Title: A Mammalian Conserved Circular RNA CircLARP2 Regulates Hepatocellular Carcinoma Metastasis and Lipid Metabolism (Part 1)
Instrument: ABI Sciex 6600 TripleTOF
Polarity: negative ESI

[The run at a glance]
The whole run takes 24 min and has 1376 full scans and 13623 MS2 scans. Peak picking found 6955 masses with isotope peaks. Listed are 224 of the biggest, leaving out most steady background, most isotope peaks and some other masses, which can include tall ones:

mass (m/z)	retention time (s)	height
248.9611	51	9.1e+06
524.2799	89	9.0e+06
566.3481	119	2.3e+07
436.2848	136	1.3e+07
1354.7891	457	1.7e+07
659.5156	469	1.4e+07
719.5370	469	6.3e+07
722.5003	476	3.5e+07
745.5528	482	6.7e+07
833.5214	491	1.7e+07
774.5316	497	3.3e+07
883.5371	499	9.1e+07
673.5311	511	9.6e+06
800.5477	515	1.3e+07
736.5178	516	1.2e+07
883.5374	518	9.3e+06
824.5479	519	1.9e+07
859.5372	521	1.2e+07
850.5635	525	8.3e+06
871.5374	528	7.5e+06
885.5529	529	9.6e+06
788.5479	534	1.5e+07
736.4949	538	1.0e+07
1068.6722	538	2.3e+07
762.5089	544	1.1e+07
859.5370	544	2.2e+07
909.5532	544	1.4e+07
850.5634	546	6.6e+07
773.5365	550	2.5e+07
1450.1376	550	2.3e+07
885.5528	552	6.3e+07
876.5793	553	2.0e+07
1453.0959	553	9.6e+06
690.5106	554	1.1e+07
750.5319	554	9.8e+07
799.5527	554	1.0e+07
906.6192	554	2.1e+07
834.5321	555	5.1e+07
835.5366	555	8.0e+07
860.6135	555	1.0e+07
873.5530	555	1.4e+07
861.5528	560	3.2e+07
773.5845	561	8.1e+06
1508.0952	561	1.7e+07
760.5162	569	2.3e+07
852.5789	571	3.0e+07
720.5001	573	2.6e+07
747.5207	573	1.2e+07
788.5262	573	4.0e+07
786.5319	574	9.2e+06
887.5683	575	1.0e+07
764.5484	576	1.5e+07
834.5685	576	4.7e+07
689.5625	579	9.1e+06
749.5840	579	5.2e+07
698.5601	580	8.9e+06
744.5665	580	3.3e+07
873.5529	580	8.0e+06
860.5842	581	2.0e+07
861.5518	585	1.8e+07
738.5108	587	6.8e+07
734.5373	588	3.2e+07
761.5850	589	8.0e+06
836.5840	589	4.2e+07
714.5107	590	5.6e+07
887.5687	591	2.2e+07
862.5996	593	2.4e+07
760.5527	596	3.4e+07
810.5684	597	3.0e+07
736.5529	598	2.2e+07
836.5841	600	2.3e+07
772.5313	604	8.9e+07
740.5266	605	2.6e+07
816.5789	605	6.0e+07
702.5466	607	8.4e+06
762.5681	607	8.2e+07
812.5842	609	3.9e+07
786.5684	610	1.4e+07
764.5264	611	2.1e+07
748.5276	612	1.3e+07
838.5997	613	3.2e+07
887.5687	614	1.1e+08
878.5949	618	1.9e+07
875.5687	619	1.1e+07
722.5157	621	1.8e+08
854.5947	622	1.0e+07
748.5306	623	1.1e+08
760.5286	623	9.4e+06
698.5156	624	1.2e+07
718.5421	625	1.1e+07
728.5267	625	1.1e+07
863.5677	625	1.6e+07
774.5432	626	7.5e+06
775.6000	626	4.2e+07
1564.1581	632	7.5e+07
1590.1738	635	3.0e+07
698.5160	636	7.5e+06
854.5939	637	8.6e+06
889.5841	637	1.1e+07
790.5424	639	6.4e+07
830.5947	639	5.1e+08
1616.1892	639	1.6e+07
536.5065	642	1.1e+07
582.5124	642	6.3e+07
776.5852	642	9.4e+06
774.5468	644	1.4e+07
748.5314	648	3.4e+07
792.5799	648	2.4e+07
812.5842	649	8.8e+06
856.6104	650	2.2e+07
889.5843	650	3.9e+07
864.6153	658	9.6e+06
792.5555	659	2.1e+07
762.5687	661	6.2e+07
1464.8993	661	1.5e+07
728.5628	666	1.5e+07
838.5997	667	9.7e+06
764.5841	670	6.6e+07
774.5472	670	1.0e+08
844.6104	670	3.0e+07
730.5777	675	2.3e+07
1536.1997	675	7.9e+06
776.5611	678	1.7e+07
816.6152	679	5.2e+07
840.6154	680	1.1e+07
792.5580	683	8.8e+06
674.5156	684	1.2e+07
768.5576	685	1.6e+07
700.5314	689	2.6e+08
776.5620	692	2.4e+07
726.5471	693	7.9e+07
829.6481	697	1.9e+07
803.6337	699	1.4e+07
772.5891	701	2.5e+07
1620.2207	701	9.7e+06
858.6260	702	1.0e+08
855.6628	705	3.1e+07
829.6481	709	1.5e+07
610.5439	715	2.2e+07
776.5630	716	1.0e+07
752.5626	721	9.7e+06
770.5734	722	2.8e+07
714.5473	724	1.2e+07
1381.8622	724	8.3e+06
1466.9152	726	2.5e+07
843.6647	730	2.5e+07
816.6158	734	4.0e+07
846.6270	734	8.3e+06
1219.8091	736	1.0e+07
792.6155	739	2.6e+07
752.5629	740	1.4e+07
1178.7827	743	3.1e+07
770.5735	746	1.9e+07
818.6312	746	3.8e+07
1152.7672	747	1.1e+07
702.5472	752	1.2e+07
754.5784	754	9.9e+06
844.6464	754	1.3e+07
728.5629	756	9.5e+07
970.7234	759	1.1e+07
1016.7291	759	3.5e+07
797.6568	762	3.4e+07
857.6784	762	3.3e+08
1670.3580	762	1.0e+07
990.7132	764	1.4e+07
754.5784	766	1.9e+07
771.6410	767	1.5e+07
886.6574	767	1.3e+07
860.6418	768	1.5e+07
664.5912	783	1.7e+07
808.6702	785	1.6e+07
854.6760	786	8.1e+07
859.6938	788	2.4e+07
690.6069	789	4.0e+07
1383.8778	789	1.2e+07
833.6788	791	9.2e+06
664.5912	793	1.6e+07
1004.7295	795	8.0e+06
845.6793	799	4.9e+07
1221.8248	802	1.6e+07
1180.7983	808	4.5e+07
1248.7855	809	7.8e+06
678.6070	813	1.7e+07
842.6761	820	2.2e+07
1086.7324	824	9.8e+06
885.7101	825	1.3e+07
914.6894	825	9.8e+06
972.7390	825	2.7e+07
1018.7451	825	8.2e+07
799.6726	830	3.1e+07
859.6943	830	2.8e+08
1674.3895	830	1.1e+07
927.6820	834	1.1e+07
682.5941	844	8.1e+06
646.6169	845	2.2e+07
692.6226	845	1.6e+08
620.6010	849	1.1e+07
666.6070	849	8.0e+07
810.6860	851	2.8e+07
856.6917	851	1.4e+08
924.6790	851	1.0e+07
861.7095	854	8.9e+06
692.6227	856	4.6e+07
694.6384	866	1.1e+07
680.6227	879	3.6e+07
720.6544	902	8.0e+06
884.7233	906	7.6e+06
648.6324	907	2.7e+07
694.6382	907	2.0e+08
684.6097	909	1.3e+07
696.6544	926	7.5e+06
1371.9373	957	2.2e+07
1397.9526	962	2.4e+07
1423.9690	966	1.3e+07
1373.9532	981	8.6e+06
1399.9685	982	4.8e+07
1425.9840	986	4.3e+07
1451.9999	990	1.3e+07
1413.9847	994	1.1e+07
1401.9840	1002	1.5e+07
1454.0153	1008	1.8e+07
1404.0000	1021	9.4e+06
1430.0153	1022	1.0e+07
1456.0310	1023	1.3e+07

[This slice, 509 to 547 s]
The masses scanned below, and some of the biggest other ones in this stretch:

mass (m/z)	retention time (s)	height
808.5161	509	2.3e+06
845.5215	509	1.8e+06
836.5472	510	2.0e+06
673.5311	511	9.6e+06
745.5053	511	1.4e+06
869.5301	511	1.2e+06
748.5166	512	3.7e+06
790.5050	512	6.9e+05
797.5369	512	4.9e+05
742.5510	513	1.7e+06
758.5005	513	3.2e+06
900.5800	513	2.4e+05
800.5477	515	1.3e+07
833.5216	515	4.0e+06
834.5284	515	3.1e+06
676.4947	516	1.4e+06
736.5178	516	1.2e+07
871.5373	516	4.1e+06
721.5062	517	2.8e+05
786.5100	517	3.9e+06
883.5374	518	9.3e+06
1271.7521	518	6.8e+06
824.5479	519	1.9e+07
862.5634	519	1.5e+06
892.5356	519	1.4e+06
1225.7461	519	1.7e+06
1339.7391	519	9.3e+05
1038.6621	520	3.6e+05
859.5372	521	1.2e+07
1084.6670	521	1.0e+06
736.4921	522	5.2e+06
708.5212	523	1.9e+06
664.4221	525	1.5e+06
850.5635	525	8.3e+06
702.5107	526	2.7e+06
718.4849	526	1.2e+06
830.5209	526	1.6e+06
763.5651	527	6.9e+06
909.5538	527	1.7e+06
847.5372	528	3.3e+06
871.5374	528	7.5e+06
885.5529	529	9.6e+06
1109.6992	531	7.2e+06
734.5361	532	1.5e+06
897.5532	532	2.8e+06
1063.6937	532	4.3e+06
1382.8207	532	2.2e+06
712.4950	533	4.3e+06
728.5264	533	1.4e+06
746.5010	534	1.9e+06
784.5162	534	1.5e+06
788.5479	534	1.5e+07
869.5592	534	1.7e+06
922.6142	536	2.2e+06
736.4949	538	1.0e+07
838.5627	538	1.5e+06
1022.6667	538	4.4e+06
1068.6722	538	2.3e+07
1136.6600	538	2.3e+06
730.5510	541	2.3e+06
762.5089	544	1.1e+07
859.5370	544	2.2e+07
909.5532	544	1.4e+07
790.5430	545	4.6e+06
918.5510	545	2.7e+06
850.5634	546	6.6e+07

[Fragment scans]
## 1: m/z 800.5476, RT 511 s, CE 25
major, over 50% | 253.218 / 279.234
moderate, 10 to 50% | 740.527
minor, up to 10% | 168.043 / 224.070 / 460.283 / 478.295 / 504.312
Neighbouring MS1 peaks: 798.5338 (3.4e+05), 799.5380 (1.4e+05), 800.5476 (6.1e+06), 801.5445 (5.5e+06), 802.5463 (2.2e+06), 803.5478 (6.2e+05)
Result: Level 3: PC 16:1_18:2 | C42H78NO8P | [M+HCOO]-.
Fragment ions: m/z 740.527 C41H75NO8P- | m/z 478.295 C23H45NO7P- | m/z 279.234 C18H31O2- | m/z 253.218 C16H29O2-

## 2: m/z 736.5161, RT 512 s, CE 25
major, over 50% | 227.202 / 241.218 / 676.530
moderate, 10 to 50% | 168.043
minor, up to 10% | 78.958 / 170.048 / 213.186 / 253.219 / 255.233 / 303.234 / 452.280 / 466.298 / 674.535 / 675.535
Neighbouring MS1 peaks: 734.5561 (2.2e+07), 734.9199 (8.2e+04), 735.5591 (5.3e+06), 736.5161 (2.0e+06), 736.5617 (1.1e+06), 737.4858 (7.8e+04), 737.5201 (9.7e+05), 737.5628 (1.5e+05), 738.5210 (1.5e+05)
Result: Ion C38H75NO10P-, likely [M+HCOO]- of C37H74NO8P; structure open.
Fragment ions: m/z 303.234 C20H31O2- | m/z 255.233 C16H31O2- | m/z 241.218 C15H29O2- | m/z 227.202 C14H27O2- | m/z 213.186 C13H25O2- | m/z 168.043 C4H11NO4P-

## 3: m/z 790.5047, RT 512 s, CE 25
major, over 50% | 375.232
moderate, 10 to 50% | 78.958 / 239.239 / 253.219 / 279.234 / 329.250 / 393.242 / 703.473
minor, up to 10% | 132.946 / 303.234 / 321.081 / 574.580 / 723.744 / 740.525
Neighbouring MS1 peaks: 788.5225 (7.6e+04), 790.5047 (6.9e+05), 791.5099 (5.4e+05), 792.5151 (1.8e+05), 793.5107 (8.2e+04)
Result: [M-H]- of PS O-38:7, C44H74NO9P.
Fragment ions: m/z 703.473 C41H68O7P- | m/z 393.242 C19H38O6P- | m/z 375.232 C19H36O5P- | m/z 329.250 C22H33O2- | m/z 303.234 C20H31O2- | m/z 279.234 C18H31O2- | m/z 253.219 C16H29O2- | m/z 239.239 C16H31O-

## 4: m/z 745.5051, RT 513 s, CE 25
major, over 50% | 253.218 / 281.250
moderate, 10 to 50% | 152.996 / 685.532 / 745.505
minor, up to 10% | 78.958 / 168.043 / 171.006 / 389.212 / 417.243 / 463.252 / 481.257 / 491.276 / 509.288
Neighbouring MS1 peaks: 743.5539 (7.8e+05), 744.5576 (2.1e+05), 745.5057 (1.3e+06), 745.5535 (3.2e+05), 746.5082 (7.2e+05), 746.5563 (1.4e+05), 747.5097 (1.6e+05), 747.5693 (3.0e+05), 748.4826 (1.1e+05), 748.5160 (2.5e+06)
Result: Level 3: PG 16:1_18:1 | C40H75O10P | [M-H]-. Chain lengths come from the fragments; sn-positions and double-bond positions are open.
Fragment ions: m/z 745.505 C40H74O10P- precursor | m/z 281.250 C18H33O2- | m/z 253.218 C16H29O2- | m/z 152.996 C3H6O5P-

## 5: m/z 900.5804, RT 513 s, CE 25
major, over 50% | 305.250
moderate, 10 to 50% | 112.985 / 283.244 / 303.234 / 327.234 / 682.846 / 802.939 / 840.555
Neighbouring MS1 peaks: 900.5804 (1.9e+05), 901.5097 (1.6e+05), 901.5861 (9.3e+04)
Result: Fragments are those of a phosphatidylcholine. Mass fits PC 20:3_22:6, C50H82NO8P, as [M+HCOO]-.
Fragment ions: m/z 327.234 C22H31O2- | m/z 305.250 C20H33O2- | m/z 303.234 C20H31O2- | m/z 283.244 C21H31-

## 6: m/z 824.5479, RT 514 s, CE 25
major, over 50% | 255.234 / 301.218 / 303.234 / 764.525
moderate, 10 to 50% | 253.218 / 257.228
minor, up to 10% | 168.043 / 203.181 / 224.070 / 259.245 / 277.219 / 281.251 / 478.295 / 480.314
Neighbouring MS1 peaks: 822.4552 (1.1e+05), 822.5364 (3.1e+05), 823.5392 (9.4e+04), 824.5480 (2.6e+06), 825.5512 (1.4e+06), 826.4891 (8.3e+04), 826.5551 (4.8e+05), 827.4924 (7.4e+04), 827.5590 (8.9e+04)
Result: [M+HCOO]- of PC 16:0_20:5, C44H78NO8P (rule-based lipid annotation).
Fragment ions: m/z 764.525 C43H75NO8P- | m/z 303.234 C20H31O2- | m/z 301.218 C20H29O2- | m/z 257.228 C19H29- | m/z 255.234 C16H31O2- | m/z 253.218 C16H29O2- | m/z 224.070 C7H15NO5P- | m/z 203.181 C15H23- | m/z 168.043 C4H11NO4P-

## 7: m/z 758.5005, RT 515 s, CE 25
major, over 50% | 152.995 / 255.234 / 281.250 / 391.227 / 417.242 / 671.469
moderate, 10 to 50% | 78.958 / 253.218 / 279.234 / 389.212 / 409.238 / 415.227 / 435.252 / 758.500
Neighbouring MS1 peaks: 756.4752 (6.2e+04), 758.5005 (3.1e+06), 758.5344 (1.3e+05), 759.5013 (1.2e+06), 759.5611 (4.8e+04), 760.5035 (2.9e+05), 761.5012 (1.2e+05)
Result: Appears at about the same time as scan 2, and the two masses fit one molecule, C37H74NO8P, as [M+HCOO]- there and [M-H+HCOONa]- here. Without that clue: PS 34:2, C40H74NO10P, [M-H]-; phosphatidylserine by its class-specific fragments.
Fragment ions: m/z 758.500 C40H73NO10P- precursor | m/z 671.469 C37H68O8P- | m/z 435.252 C21H40O7P- | m/z 417.242 C21H38O6P- | m/z 415.227 C21H36O6P- | m/z 409.238 C19H38O7P- | m/z 391.227 C19H36O6P- | m/z 389.212 C19H34O6P- | m/z 281.250 C18H33O2- | m/z 279.234 C18H31O2- | m/z 255.234 C16H31O2- | m/z 253.218 C16H29O2- | m/z 152.995 C3H6O5P-

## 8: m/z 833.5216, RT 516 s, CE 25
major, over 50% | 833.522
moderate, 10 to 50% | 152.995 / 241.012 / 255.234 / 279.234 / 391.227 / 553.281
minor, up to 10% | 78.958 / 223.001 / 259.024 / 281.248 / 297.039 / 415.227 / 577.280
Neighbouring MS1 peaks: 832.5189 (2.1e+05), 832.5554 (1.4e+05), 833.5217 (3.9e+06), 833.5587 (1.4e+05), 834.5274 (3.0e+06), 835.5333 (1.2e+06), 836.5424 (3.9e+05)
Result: [M-H]- of PI 16:0_18:2, C43H79O13P (rule-based lipid annotation).
Fragment ions: m/z 833.522 C43H78O13P- precursor | m/z 577.280 C27H46O11P- | m/z 553.281 C25H46O11P- | m/z 415.227 C21H36O6P- | m/z 391.227 C19H36O6P- | m/z 297.039 C9H14O9P- | m/z 279.234 C18H31O2- | m/z 259.024 C6H12O9P- | m/z 255.234 C16H31O2- | m/z 241.012 C6H10O8P- | m/z 223.001 C6H8O7P- | m/z 78.958 O3P-

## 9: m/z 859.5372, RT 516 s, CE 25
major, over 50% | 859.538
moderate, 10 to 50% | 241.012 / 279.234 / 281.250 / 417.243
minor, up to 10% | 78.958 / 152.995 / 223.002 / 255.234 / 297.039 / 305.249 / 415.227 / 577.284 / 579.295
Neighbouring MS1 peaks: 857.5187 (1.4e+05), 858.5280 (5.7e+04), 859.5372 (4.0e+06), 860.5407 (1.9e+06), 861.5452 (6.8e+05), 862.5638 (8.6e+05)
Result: [M-H]- of PI 18:1_18:2, C45H81O13P (rule-based lipid annotation). Double-bond positions are not determined.
Fragment ions: m/z 859.538 C45H80O13P- precursor | m/z 579.295 C27H48O11P- | m/z 417.243 C21H38O6P- | m/z 415.227 C21H36O6P- | m/z 305.249 C20H33O2- | m/z 297.039 C9H14O9P- | m/z 281.250 C18H33O2- | m/z 279.234 C18H31O2- | m/z 255.234 C16H31O2- | m/z 241.012 C6H10O8P- | m/z 223.002 C6H8O7P- | m/z 152.995 C3H6O5P- | m/z 78.958 O3P-

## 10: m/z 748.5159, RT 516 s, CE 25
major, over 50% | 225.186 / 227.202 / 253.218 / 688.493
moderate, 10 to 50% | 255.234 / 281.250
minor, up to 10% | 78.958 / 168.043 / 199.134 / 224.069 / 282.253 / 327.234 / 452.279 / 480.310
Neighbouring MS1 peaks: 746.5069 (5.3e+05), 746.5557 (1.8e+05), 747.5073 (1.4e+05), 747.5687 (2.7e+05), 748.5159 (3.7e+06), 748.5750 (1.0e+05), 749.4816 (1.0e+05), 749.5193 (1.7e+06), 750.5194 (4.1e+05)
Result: Level 3: PC 30:1 | C38H74NO8P | [M+HCOO]-.
Fragment ions: m/z 688.493 C37H71NO8P- | m/z 480.310 C23H47NO7P- | m/z 452.279 C21H43NO7P- | m/z 327.234 C22H31O2- | m/z 281.250 C18H33O2- | m/z 255.234 C16H31O2- | m/z 253.218 C16H29O2- | m/z 227.202 C14H27O2- | m/z 225.186 C14H25O2- | m/z 224.069 C7H15NO5P- | m/z 199.134 C11H19O3-

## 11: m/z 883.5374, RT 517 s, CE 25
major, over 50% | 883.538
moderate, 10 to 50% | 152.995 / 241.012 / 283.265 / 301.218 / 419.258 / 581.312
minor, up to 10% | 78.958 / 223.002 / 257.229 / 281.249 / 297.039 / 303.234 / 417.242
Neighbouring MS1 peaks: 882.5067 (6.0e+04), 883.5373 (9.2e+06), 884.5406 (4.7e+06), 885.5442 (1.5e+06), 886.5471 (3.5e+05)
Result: [M-H]- of PI 38:5, C47H81O13P (rule-based lipid annotation).
Fragment ions: m/z 883.538 C47H80O13P- precursor | m/z 581.312 C27H50O11P- | m/z 419.258 C21H40O6P- | m/z 417.242 C21H38O6P- | m/z 303.234 C20H31O2- | m/z 301.218 C20H29O2- | m/z 297.039 C9H14O9P- | m/z 283.265 C18H35O2- | m/z 281.249 C18H33O2- | m/z 257.229 C19H29- | m/z 241.012 C6H10O8P- | m/z 223.002 C6H8O7P- | m/z 152.995 C3H6O5P-

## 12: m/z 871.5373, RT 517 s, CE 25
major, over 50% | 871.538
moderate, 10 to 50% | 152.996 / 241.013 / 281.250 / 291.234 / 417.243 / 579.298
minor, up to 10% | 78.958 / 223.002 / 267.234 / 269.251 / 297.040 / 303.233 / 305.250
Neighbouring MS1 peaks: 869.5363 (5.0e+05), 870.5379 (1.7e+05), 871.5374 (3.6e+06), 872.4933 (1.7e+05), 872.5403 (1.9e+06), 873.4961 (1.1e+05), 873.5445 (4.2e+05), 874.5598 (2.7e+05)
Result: The fragments point to phosphatidylinositol: PI 18:1_19:3, C46H81O13P, [M-H]-. Double-bond positions are not determined.
Fragment ions: m/z 871.538 C46H80O13P- precursor | m/z 417.243 C21H38O6P- | m/z 305.250 C20H33O2- | m/z 303.233 C20H31O2- | m/z 297.040 C9H14O9P- | m/z 291.234 C19H31O2- | m/z 281.250 C18H33O2- | m/z 267.234 C17H31O2- | m/z 241.013 C6H10O8P- | m/z 223.002 C6H8O7P- | m/z 152.996 C3H6O5P-

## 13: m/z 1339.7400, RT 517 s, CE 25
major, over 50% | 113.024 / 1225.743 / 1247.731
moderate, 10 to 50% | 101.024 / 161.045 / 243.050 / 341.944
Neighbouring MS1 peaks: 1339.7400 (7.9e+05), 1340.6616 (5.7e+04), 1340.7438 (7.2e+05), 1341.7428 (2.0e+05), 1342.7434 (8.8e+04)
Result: The ion is C62H110F3N2O25-. This ion alone may not settle the call.
Fragment ions: m/z 243.050 C8H10F3O5- | m/z 113.024 C5H5O3- | m/z 101.024 C4H5O3-

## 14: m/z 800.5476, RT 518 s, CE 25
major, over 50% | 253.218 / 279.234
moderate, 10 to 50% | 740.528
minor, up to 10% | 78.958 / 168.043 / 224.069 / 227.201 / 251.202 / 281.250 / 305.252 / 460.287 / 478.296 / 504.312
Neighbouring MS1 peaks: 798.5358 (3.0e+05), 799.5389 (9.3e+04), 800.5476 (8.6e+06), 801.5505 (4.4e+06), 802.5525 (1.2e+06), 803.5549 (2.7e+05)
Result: PC 16:1_18:2, C42H78NO8P, [M+HCOO]-; phosphatidylcholine by its class-specific fragments.
Fragment ions: m/z 740.528 C41H75NO8P- | m/z 279.234 C18H31O2- | m/z 253.218 C16H29O2-

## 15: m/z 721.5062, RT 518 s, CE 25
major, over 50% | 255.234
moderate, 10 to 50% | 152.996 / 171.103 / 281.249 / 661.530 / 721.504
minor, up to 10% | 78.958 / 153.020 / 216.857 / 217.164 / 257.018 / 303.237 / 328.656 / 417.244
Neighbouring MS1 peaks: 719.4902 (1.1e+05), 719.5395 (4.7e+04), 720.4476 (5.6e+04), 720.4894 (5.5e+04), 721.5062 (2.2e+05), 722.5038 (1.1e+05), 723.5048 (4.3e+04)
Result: phosphatidylglycerol (or its isomer BMP); PG 16:0_16:0; C38H75O10P; [M-H]-.
Fragment ions: m/z 721.504 C38H74O10P- precursor | m/z 281.249 C18H33O2- | m/z 255.234 C16H31O2- | m/z 171.103 C9H15O3- | m/z 152.996 C3H6O5P-

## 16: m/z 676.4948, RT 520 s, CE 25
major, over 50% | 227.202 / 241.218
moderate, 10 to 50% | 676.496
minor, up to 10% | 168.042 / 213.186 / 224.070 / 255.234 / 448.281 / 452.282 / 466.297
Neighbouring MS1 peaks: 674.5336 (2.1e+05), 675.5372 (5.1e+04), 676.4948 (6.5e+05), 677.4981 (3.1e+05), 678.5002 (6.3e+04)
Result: The ion is C36H71NO8P-.
Fragment ions: m/z 676.496 C36H71NO8P- precursor | m/z 255.234 C16H31O2- | m/z 241.218 C15H29O2- | m/z 227.202 C14H27O2- | m/z 213.186 C13H25O2-

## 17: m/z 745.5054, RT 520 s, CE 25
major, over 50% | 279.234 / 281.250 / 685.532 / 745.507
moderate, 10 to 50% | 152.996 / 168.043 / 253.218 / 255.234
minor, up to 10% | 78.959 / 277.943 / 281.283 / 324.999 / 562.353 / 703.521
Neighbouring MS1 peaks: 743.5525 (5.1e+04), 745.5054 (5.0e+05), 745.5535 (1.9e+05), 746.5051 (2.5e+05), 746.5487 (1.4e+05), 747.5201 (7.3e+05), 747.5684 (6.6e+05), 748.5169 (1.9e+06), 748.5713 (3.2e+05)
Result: Fragments are those of a phosphatidylglycerol (or its isomer BMP). Mass fits PG 34:2, C40H75O10P, as [M-H]-. Sum composition; the individual chains are not resolved.
Fragment ions: m/z 745.507 C40H74O10P- precursor | m/z 281.250 C18H33O2- | m/z 279.234 C18H31O2- | m/z 255.234 C16H31O2- | m/z 253.218 C16H29O2- | m/z 168.043 C8H8O4-• | m/z 152.996 C3H6O5P- | m/z 78.959 O3P-

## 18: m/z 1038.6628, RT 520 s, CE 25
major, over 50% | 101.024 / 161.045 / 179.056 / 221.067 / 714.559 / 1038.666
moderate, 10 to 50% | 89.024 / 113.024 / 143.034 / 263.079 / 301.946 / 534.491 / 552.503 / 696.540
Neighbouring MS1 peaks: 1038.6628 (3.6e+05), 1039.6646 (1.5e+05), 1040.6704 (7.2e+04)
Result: Tentatively Gb3Cer t18:0/16:1, CCCCCCCCCC=CCCCCC(=O)NC(COC1OC(CO)C(OC2OC(CO)C(OC3OC(CO)C(O)C(O)C3O)C(O)C2O)C(O)C1O)C(O)C(O)CCCCCCCCCCCCCC or a related isomer (C52H97NO19, [M-H]-).
Candidates for C52H97NO19 [M-H]-, with the chance of each: Gb3Cer t18:0/16:1, CCCCCCCCCC=CCCCCC(=O)NC(COC1OC(CO)C(OC2OC(CO)C(OC3OC(CO)C(O)C(O)C3O)C(O)C2O)C(O)C1O)C(O)C(O)CCCCCCCCCCCCCC: 0.06 | iGb3Cer t18:0/16:1, CCCCCCCCCC=CCCCCC(=O)NC(COC1OC(CO)C(OC2OC(CO)C(O)C(OC3OC(CO)C(O)C(O)C3O)C2O)C(O)C1O)C(O)C(O)CCCCCCCCCCCCCC: 0.03 | CCCCCCCCCCCCCC=CC(O)C(COC1OC(CO)C(OC2OC(CO)C(OC3OC(CO)C(O)C(O)C3O)C(O)C2O)C(O)C1O)NC(=O)C(O)CCCCCCCCCCCCCC (in silico): 0.03 | not listed: 0.88
Fragment ions: m/z 1038.666 C52H96NO19- precursor | m/z 263.079 C10H15O8- | m/z 221.067 C8H13O7- | m/z 179.056 C6H11O6- | m/z 161.045 C6H9O5- | m/z 101.024 C4H5O3-

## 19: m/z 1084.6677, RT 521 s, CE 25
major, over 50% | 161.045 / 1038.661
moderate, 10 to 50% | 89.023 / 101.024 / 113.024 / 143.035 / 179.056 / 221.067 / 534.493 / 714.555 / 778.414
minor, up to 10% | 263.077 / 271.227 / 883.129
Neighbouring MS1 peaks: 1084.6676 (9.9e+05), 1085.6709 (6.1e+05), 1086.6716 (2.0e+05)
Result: Appears at about the same time as scan 18, and together they fit one molecule, C52H97NO19, as [M-H]- there and [M+HCOO]- here. So this ion is probably C53H98NO21-.
Fragment ions: m/z 1038.661 C52H96NO19- | m/z 714.555 C40H76NO9- | m/z 263.077 C10H15O8- | m/z 221.067 C8H13O7- | m/z 179.056 C6H11O6- | m/z 161.045 C6H9O5- | m/z 143.035 C6H7O4- | m/z 113.024 C5H5O3-

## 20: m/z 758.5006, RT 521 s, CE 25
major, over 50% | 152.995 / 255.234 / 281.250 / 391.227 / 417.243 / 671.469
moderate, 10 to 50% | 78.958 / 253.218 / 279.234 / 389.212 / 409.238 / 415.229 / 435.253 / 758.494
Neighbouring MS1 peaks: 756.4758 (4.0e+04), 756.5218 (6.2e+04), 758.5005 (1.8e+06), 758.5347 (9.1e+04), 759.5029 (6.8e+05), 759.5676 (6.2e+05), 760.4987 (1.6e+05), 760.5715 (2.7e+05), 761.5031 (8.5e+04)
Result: Appears at about the same time as scan 2, and together they fit one molecule, C37H74NO8P, as [M+HCOO]- there and [M-H+HCOONa]- here. From this scan alone: Lipid: PS 34:2 (C40H74NO10P, [M-H]-).
Fragment ions: m/z 758.494 C40H73NO10P- precursor | m/z 671.469 C37H68O8P- | m/z 435.253 C21H40O7P- | m/z 417.243 C21H38O6P- | m/z 415.229 C28H31O3- | m/z 409.238 C19H38O7P- | m/z 391.227 C19H36O6P- | m/z 389.212 C26H29O3- | m/z 281.250 C18H33O2- | m/z 279.234 C18H31O2- | m/z 255.234 C16H31O2- | m/z 253.218 C16H29O2- | m/z 152.995 C3H6O5P-

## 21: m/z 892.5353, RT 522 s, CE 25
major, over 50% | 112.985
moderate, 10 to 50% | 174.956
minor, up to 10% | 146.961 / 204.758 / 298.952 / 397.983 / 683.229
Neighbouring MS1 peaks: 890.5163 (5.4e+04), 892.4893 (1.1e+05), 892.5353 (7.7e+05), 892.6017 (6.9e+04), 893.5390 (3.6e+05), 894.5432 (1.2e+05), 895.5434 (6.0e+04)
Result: Elutes with scan 6, and together they fit one molecule, C44H78NO8P, as [M+HCOO]- there and [M+HCOO+HCOONa]- here. The ion is then C46H80NNaO12P-.
Fragment ions: m/z 112.985 C2H2NaO4-

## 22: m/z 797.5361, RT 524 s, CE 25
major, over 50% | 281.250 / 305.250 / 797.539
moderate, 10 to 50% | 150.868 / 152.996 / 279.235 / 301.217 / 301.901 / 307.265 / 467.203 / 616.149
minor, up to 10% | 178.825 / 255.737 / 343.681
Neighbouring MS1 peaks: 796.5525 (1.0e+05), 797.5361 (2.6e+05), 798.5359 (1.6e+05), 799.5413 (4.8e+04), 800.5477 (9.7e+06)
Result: PG 18:1_20:3, C44H79O10P, [M-H]-; phosphatidylglycerol (or its isomer BMP) by its class-specific fragments.
Fragment ions: m/z 797.539 C44H78O10P- precursor | m/z 307.265 C20H35O2- | m/z 305.250 C20H33O2- | m/z 281.250 C18H33O2- | m/z 152.996 C3H6O5P-

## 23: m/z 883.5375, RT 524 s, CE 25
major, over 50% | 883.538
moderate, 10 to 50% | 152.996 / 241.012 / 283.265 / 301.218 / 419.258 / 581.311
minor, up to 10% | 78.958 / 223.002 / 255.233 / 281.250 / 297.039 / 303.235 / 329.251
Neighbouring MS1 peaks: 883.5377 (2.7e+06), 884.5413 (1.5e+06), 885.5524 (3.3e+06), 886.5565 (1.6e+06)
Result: [M-H]- of PI 38:5, C47H81O13P (rule-based lipid annotation).
Fragment ions: m/z 883.538 C47H80O13P- precursor | m/z 581.311 C27H50O11P- | m/z 419.258 C21H40O6P- | m/z 303.235 C20H31O2- | m/z 301.218 C20H29O2- | m/z 297.039 C9H14O9P- | m/z 283.265 C18H35O2- | m/z 281.250 C18H33O2- | m/z 255.233 C16H31O2- | m/z 241.012 C6H10O8P- | m/z 223.002 C6H8O7P- | m/z 152.996 C3H6O5P-

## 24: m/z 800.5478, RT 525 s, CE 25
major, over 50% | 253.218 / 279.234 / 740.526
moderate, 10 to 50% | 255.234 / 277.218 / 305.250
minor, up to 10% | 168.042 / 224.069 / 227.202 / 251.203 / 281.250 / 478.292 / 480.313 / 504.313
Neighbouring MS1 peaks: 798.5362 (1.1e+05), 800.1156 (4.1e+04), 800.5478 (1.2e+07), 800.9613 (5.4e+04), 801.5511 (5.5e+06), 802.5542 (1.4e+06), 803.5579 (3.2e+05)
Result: PC 16:1_18:2, C42H78NO8P, [M+HCOO]-; phosphatidylcholine by its class-specific fragments.
Fragment ions: m/z 740.526 C41H75NO8P- | m/z 305.250 C20H33O2- | m/z 281.250 C18H33O2- | m/z 279.234 C18H31O2- | m/z 277.218 C18H29O2- | m/z 255.234 C16H31O2- | m/z 253.218 C16H29O2- | m/z 251.203 C16H27O2- | m/z 227.202 C14H27O2-

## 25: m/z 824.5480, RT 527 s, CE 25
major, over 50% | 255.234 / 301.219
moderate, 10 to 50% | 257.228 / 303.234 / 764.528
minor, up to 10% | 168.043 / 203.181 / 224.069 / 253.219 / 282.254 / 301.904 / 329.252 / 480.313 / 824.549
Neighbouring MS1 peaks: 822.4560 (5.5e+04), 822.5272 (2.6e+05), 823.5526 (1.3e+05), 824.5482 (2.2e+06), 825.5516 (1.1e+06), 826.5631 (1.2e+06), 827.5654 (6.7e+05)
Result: Level 3: PC 16:0_20:5 | C44H78NO8P | [M+HCOO]-.
Fragment ions: m/z 824.549 C45H79NO10P- precursor | m/z 764.528 C43H75NO8P- | m/z 303.234 C20H31O2- | m/z 301.219 C20H29O2- | m/z 257.228 C19H29- | m/z 255.234 C16H31O2- | m/z 253.219 C16H29O2- | m/z 168.043 C4H11NO4P-

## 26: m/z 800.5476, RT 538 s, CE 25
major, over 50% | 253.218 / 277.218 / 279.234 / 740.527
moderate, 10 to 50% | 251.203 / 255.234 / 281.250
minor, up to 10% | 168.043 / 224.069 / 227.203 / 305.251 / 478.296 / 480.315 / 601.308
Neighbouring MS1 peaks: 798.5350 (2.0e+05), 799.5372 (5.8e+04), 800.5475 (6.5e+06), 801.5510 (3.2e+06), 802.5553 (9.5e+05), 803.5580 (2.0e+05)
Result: phosphatidylcholine; PC 34:3; C42H78NO8P; [M+HCOO]-.
Fragment ions: m/z 740.527 C41H75NO8P- | m/z 281.250 C18H33O2- | m/z 279.234 C18H31O2- | m/z 277.218 C18H29O2- | m/z 255.234 C16H31O2- | m/z 253.218 C16H29O2- | m/z 251.203 C16H27O2- | m/z 168.043 C4H11NO4P-

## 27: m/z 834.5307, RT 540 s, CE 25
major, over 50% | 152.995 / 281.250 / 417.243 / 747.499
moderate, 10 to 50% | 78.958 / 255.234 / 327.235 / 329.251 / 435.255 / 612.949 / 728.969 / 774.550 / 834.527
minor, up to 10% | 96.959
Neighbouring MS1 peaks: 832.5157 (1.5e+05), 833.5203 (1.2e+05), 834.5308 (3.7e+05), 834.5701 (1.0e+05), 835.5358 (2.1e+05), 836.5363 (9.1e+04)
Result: Level 3: PS 18:1_22:5 | C46H78NO10P | [M-H]-.
Fragment ions: m/z 834.527 C46H77NO10P- precursor | m/z 747.499 C43H72O8P- | m/z 435.255 C28H35O4- | m/z 417.243 C21H38O6P- | m/z 329.251 C22H33O2- | m/z 327.235 C22H31O2- | m/z 281.250 C18H33O2- | m/z 255.234 C16H31O2-

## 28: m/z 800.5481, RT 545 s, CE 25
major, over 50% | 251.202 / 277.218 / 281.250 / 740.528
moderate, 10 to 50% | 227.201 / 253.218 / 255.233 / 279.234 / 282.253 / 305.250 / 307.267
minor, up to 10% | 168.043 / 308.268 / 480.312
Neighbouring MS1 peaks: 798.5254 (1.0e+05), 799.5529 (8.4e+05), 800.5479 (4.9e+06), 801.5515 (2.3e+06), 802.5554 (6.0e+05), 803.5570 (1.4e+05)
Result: phosphatidylcholine; PC 34:3; C42H78NO8P; [M+HCOO]-. Sum composition; the individual chains are not resolved.
Fragment ions: m/z 740.528 C41H75NO8P- | m/z 480.312 C23H47NO7P- | m/z 305.250 C20H33O2- | m/z 281.250 C18H33O2- | m/z 279.234 C18H31O2- | m/z 277.218 C18H29O2- | m/z 255.233 C16H31O2- | m/z 253.218 C16H29O2- | m/z 251.202 C16H27O2- | m/z 227.201 C14H27O2- | m/z 168.043 C4H11NO4P-

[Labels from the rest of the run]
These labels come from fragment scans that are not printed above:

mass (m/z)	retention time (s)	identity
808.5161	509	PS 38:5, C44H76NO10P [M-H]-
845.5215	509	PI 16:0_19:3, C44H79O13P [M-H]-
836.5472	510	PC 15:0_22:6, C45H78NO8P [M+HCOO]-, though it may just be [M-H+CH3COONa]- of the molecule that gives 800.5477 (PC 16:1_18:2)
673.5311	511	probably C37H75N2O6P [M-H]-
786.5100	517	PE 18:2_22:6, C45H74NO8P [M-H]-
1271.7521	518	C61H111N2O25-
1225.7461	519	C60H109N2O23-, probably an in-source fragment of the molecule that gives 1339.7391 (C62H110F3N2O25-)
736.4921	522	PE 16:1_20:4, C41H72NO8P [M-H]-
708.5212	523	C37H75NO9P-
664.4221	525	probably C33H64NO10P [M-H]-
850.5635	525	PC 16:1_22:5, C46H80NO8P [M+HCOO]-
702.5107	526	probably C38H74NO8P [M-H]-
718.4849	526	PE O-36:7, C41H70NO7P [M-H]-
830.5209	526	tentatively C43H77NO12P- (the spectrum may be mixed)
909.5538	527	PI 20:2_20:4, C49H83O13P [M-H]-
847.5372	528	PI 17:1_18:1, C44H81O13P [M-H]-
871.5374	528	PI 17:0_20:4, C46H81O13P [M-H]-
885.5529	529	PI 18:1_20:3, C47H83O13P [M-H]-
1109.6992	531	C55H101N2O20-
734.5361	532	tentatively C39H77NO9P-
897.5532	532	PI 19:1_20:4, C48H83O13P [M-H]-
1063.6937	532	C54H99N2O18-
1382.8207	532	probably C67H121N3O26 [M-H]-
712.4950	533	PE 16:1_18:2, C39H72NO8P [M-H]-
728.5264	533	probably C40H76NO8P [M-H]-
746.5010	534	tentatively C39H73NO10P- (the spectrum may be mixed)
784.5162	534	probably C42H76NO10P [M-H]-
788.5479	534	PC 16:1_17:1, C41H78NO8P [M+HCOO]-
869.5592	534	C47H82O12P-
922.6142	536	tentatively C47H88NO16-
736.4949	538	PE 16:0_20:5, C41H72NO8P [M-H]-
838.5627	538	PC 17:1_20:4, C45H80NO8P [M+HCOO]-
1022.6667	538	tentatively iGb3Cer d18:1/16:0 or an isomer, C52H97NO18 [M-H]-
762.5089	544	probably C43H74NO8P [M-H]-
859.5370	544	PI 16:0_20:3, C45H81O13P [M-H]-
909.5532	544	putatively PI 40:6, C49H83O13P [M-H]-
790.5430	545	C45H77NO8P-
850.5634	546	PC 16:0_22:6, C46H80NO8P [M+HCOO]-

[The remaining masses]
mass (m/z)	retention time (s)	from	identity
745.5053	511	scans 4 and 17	PG 16:1_18:1 or its isomer BMP, C40H75O10P [M-H]-
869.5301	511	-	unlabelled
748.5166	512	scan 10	PC 30:1, C38H74NO8P [M+HCOO]-
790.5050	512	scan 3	PS O-38:7, C44H74NO9P [M-H]-
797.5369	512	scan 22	PG 18:1_20:3 or its isomer BMP, C44H79O10P [M-H]-
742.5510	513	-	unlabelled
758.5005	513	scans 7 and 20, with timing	PS 34:2, C40H74NO10P [M-H]-, though it may just be [M-H+HCOONa]- of the molecule that gives 736.5178 (C37H74NO8P)
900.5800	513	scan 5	PC 20:3_22:6, C50H82NO8P [M+HCOO]-
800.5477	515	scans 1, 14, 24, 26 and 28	PC 16:1_18:2, C42H78NO8P [M+HCOO]-
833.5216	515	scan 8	PI 16:0_18:2, C43H79O13P [M-H]-
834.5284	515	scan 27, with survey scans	probably an isotope peak of 833.5216, and not the ion that its scan alone suggests
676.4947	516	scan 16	C36H71NO8P-
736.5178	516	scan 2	probably C37H74NO8P [M+HCOO]-
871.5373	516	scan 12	PI 18:1_19:3, C46H81O13P [M-H]-
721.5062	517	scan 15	PG 16:0_16:0 or its isomer BMP, C38H75O10P [M-H]-
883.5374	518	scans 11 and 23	PI 38:5, C47H81O13P [M-H]-
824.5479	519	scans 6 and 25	PC 16:0_20:5, C44H78NO8P [M+HCOO]-
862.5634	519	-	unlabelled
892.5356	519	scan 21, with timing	probably [M+HCOO+HCOONa]- of the molecule that gives 824.5479 (PC 16:0_20:5)
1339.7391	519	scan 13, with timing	probably C62H110F3N2O25-, though it may just be [M+HCOO+HCOONa]- of the molecule that gives 1271.7521 (C60H110N2O23)
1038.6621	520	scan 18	tentatively Gb3Cer t18:0/16:1 or an isomer, C52H97NO19 [M-H]-
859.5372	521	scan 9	PI 18:1_18:2, C45H81O13P [M-H]-
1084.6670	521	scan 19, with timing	probably [M+HCOO]- of the molecule that gives 1038.6621 (tentatively Gb3Cer t18:0/16:1 or an isomer)
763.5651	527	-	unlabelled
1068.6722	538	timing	probably [M+HCOO]- of the molecule that gives 1022.6667 (tentatively iGb3Cer d18:1/16:0 or an isomer)
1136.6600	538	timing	probably [M+CF3COO]- of the molecule that gives 1022.6667 (tentatively iGb3Cer d18:1/16:0 or an isomer)
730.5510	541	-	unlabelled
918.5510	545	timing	probably [M+HCOO+HCOONa]- of the molecule that gives 850.5634 (PC 16:0_22:6)

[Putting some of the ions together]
- At 519 s, 2 masses probably come from one molecule, PC 16:0_20:5 (C44H78NO8P): 824.5479 [M+HCOO]- and 892.5356 [M+HCOO+HCOONa]-.
- At 520 s, 2 masses probably come from one molecule, tentatively Gb3Cer t18:0/16:1 or an isomer (C52H97NO19): 1038.6621 [M-H]- and 1084.6670 [M+HCOO]-.
- At 538 s, 3 masses probably come from one molecule, tentatively iGb3Cer d18:1/16:0 or an isomer (C52H97NO18): 1022.6667 [M-H]-, 1068.6722 [M+HCOO]- and 1136.6600 [M+CF3COO]-.
- At 546 s, 2 masses probably come from one molecule, PC 16:0_22:6 (C46H80NO8P): 850.5634 [M+HCOO]- and 918.5510 [M+HCOO+HCOONa]-.